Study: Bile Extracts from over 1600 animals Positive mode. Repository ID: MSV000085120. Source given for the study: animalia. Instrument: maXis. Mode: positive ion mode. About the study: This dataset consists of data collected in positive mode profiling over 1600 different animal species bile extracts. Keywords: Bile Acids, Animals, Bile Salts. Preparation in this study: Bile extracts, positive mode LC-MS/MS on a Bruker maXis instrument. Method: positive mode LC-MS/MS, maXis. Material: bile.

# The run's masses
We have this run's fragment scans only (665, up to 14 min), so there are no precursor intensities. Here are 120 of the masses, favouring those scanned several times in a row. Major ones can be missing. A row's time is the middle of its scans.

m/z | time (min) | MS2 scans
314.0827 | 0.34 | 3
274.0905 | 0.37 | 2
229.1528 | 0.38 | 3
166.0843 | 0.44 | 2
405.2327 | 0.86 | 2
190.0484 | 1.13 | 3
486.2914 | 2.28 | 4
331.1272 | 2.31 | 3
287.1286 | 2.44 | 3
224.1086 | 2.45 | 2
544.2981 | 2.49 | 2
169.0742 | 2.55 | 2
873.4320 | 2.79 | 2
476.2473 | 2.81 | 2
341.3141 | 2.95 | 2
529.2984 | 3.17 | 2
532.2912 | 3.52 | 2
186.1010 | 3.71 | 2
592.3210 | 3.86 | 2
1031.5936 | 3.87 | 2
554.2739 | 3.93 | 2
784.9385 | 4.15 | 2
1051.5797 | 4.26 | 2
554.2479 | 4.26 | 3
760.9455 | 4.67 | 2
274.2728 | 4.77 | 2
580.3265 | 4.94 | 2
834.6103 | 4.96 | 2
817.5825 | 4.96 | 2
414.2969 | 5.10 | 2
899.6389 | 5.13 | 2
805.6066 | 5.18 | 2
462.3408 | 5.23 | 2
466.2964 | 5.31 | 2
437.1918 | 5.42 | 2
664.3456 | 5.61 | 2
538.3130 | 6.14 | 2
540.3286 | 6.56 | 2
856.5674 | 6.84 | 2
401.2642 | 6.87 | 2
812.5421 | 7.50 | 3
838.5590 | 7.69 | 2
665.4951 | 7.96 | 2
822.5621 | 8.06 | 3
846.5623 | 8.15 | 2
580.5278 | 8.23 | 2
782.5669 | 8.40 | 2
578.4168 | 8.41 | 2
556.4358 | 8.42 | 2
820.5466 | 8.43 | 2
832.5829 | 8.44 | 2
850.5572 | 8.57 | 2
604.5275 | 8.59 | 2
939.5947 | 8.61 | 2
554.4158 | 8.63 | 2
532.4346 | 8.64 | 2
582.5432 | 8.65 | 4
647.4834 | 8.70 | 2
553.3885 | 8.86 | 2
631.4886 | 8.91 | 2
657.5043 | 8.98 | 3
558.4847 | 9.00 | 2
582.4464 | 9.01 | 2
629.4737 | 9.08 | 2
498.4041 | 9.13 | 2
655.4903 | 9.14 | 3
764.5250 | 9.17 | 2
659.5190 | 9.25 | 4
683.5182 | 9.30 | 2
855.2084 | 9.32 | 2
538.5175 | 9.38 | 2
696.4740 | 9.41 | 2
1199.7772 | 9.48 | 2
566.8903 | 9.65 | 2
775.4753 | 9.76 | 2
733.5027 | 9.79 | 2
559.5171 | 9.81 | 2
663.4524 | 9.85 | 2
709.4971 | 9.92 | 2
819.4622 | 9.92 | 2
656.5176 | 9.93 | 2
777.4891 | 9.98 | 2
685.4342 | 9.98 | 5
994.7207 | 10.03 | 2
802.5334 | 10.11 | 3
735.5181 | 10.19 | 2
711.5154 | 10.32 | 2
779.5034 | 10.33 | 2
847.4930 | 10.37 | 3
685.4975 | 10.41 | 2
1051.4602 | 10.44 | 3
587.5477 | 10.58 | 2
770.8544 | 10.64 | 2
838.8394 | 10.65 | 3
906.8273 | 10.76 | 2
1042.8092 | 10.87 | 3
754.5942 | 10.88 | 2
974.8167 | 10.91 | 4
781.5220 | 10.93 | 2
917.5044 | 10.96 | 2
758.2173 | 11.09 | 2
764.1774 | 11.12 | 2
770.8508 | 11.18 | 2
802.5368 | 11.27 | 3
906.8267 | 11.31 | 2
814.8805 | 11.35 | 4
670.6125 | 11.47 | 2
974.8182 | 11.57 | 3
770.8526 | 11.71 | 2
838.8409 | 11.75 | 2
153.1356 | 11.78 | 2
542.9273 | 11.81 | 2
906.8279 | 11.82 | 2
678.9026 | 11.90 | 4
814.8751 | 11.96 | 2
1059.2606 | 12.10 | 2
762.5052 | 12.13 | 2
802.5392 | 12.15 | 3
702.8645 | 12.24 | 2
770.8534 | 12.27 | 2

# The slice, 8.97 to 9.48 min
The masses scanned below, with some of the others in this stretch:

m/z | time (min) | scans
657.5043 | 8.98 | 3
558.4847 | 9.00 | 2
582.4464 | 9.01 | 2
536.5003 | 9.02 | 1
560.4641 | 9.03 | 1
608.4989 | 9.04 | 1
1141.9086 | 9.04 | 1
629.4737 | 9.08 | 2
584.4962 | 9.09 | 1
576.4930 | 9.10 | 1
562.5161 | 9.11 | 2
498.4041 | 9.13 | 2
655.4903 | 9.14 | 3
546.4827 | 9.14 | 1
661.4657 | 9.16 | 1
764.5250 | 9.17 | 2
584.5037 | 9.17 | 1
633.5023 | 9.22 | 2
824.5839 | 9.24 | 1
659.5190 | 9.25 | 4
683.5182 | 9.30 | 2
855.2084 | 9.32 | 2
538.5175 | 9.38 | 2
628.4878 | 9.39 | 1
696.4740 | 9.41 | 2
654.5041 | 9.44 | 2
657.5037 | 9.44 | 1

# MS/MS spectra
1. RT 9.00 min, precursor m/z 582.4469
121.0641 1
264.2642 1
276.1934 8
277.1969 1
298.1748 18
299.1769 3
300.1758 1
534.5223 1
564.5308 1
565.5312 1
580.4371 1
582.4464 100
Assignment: C35H61NNaO4+; most likely C35H61NO4 as [M+Na]+. No structure assigned. Confidence 0.93.
Peak formulas, by exact mass: 298.1748 C17H25NNaO2+; 582.4464 C35H61NNaO4+ (precursor)

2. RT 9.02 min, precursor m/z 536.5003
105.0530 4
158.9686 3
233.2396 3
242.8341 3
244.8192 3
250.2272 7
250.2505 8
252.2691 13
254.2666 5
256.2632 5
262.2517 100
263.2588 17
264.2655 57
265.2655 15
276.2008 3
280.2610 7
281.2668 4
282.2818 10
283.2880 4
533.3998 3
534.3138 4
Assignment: ceramide; Cer 34:2;O2; C34H65NO3; [M+H]+.
Peak formulas, by exact mass: 250.2505 C17H32N+; 252.2691 C17H34N+; 256.2632 C16H34NO+; 262.2517 C18H32N+; 264.2655 C18H34N+; 280.2610 C18H34NO+; 282.2818 C18H36NO+

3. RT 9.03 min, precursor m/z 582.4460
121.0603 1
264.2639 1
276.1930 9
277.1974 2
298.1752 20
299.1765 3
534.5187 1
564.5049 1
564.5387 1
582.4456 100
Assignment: C35H61NNaO4+; most likely C35H61NO4 as [M+Na]+. No structure assigned. Confidence 0.93.
Peak formulas, by exact mass: 264.2639 C16H35NNa+; 298.1752 C17H25NNaO2+; 582.4456 C35H61NNaO4+ (precursor)

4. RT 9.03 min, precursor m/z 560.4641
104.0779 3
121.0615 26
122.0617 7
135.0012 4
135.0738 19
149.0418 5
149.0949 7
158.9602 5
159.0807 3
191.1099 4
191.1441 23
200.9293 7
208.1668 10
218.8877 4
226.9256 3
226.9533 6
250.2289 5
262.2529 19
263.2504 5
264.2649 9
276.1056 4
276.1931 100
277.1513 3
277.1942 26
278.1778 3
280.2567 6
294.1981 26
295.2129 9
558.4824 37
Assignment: Appears at about the same time as scan 1, and together they fit one molecule, C35H61NO4, as [M+Na]+ there and [M+H]+ here. So this ion is probably C35H62NO4+.
Peak formulas, by exact mass: 122.0617 C7H8NO+; 149.0949 C10H13O+; 191.1441 C13H19O+; 208.1668 C13H22NO+; 262.2529 C18H32N+; 276.1931 C17H26NO2+

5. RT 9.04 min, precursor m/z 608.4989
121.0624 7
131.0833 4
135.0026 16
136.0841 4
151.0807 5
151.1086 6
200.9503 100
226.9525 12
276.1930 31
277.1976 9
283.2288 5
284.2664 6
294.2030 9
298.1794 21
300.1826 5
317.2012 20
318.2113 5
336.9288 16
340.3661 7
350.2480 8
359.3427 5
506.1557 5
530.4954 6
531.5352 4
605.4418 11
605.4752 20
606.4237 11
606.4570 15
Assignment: Reads as inorganic or metal-containing ion. This scan alone may not settle the call. Confidence 0.75.

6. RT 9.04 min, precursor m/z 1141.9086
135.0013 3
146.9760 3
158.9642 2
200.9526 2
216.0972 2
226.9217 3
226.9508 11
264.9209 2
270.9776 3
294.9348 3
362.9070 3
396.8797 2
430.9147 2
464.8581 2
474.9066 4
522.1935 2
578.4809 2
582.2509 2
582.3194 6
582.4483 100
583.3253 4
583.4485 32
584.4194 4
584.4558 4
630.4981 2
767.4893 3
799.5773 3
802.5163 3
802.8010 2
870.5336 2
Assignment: Appears at about the same time as scan 1, and together they fit one molecule, C35H61NO4, as [M+Na]+ there and [2M+Na]+ here. So this ion is probably C70H122N2NaO8+.

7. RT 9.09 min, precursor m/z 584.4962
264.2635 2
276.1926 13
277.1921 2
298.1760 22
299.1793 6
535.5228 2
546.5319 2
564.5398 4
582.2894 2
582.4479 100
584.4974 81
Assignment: Best ion formula, uncertain: C38H66NO3+. This scan alone may not settle the call.

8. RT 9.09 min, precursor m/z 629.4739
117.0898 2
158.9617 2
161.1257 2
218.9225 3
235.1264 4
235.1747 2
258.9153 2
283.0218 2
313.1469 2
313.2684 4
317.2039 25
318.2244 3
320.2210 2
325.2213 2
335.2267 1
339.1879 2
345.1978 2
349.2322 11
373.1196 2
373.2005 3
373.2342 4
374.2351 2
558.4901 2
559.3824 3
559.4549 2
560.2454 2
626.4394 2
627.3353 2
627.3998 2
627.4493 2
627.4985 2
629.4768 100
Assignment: The ion is C37H66NaO6+. This scan alone may not settle the call.

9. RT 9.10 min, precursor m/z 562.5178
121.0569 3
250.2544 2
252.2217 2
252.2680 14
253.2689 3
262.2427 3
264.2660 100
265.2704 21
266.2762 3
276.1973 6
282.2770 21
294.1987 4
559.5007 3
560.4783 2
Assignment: Fragments are those of a ceramide. Mass fits Cer 18:1;O2/18:2, C36H67NO3, as [M+H]+.
Peak formulas, by exact mass: 252.2680 C17H34N+; 264.2660 C18H34N+; 276.1973 C17H26NO2+; 282.2770 C18H36NO+

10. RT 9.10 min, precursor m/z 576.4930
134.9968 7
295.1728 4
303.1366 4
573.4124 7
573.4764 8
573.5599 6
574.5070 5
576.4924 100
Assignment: The ion is C34H67NNaO4+. This ion alone may not settle the call.

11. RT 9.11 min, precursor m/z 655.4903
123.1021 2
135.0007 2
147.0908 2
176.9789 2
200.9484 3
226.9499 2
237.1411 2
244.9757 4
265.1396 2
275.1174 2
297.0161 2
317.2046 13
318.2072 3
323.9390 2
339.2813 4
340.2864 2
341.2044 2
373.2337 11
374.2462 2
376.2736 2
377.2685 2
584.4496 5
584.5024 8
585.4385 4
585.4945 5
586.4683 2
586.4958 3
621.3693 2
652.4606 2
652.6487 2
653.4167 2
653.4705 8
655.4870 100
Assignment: Best ion formula, uncertain: C39H68NaO6+. This ion alone may not settle the call.

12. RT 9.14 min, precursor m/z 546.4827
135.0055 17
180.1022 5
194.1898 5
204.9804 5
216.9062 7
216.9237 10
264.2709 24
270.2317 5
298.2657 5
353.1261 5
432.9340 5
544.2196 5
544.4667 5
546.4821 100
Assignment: A weak lead: Cer 33:1;O2, C33H65NO3, [M+Na]+. This scan alone may not settle the call. Confidence 0.66.
Peak formulas, by exact mass: 264.2709 C18H34N+; 546.4821 C33H65NNaO3+ (precursor)

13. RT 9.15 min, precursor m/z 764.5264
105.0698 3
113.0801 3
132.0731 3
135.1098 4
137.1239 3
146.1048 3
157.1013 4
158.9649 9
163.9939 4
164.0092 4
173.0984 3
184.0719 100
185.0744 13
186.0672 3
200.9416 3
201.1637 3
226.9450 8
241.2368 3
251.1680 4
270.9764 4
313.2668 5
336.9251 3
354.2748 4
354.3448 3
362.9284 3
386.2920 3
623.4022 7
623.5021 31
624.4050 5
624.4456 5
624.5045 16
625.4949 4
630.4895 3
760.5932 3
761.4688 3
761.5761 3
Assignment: Best ion formula, uncertain: C43H75NO8P+. Confidence 0.76. Class: Glycerophospholipids.
Peak formulas, by exact mass: 623.4022 C35H60O7P+; 623.5021 C41H67O4+; 624.4050 C34H59NO7P+; 625.4949 C37H70O5P+

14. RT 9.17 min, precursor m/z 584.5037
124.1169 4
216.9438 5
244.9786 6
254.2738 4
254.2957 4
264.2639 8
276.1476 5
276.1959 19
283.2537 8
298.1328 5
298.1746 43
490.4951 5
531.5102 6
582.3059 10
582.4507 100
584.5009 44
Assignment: Best ion formula, uncertain: C38H66NO3+. This scan alone may not settle the call.

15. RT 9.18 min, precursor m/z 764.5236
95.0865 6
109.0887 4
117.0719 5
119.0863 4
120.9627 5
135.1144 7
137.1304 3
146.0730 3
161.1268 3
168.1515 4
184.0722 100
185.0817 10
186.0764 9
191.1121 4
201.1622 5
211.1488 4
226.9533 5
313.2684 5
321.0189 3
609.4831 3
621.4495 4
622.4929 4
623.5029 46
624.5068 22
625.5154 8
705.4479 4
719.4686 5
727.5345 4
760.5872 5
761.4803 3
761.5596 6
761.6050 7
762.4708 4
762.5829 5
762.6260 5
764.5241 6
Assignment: The ion is C43H75NO8P+. Confidence 0.99.
Peak formulas, by exact mass: 95.0865 C7H11+; 185.0817 C9H13O4+; 201.1622 C15H21+; 211.1488 C16H19+; 623.5029 C41H67O4+; 719.4686 C41H68O8P+; 764.5241 C43H75NO8P+ (precursor)

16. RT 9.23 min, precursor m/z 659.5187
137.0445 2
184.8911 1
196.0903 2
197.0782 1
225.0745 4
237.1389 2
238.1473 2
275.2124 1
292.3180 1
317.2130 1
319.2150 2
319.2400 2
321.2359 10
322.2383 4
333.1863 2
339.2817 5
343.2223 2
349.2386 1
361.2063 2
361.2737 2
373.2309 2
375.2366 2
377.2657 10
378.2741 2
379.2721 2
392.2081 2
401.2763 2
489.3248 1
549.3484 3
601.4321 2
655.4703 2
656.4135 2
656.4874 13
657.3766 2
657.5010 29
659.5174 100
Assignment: The ion is C39H72NaO6+. This scan alone may not settle the call.

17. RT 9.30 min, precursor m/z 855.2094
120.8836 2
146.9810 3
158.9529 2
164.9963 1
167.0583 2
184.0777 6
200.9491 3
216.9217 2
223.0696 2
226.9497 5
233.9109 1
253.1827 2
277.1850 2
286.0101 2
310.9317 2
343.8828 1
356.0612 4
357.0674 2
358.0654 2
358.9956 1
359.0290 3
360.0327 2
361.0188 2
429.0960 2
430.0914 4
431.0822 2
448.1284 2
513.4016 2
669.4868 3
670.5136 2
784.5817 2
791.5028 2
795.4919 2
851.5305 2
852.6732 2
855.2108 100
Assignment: Best ion formula, uncertain: C42H40NaO18+. This scan alone may not settle the call.

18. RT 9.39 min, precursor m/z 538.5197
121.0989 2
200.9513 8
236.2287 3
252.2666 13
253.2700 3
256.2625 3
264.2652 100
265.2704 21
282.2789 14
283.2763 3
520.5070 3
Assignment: Level 3: Cer 18:1;O2/16:0 | C34H67NO3 | [M+H]+.
Peak formulas, by exact mass: 252.2666 C17H34N+; 264.2652 C18H34N+; 282.2789 C18H36NO+

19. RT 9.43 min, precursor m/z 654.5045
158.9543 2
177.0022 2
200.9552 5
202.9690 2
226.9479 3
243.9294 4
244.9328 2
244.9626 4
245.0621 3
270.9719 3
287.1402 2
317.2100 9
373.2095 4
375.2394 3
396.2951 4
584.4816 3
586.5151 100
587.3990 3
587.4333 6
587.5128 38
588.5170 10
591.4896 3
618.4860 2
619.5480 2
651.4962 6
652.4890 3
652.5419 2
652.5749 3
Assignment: Reads as inorganic or metal-containing ion. Confidence 0.80.

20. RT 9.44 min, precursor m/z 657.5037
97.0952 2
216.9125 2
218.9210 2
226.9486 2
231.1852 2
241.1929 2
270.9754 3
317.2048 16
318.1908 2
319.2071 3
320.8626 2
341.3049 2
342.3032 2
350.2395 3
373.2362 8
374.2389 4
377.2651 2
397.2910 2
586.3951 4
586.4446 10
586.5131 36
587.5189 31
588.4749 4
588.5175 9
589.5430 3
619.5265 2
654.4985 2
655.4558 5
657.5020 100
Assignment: Best ion formula, uncertain: C39H70NaO6+. This scan alone may not settle the call.

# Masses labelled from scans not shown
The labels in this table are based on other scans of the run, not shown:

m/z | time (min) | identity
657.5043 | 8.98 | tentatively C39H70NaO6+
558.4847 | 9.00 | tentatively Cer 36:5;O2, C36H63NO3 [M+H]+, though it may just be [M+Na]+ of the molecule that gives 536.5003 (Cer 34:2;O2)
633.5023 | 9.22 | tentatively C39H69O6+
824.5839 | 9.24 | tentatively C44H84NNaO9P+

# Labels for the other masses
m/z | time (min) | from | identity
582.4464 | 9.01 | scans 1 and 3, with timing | probably [M+Na]+ of the molecule that gives 560.4641 (C35H61NO4)
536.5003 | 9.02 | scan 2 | Cer 34:2;O2, C34H65NO3 [M+H]+
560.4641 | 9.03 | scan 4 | probably C35H61NO4 [M+H]+
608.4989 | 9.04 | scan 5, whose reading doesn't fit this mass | unknown
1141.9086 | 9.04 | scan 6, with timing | probably [2M+Na]+ of the molecule that gives 560.4641 (C35H61NO4)
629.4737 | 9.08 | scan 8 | probably C37H66NaO6+
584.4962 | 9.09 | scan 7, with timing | tentatively C38H66NO3+, though it may just be [M+Na]+ of the molecule that gives 562.5161 (Cer 18:1;O2/18:2)
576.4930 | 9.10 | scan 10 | probably C34H67NNaO4+
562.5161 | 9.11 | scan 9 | Cer 18:1;O2/18:2, C36H67NO3 [M+H]+
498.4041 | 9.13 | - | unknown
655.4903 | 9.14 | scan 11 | tentatively C39H68NaO6+
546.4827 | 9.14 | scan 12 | tentatively Cer 33:1;O2, C33H65NO3 [M+Na]+
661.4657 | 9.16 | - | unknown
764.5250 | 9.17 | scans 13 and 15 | tentatively C43H75NO8P+
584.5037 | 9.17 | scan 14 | tentatively C38H66NO3+
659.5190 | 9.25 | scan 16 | probably C39H72NaO6+
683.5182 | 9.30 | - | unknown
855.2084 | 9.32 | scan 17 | tentatively C42H40NaO18+
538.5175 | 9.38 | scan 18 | Cer 18:1;O2/16:0, C34H67NO3 [M+H]+
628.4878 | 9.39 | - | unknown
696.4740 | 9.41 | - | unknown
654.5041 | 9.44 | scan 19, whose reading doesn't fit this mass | unknown
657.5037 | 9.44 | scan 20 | tentatively C39H70NaO6+

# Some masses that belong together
- At 9.03 min, 3 masses probably come from one molecule, C35H61NO4: 560.4641 [M+H]+, 582.4464 [M+Na]+ and 1141.9086 [2M+Na]+.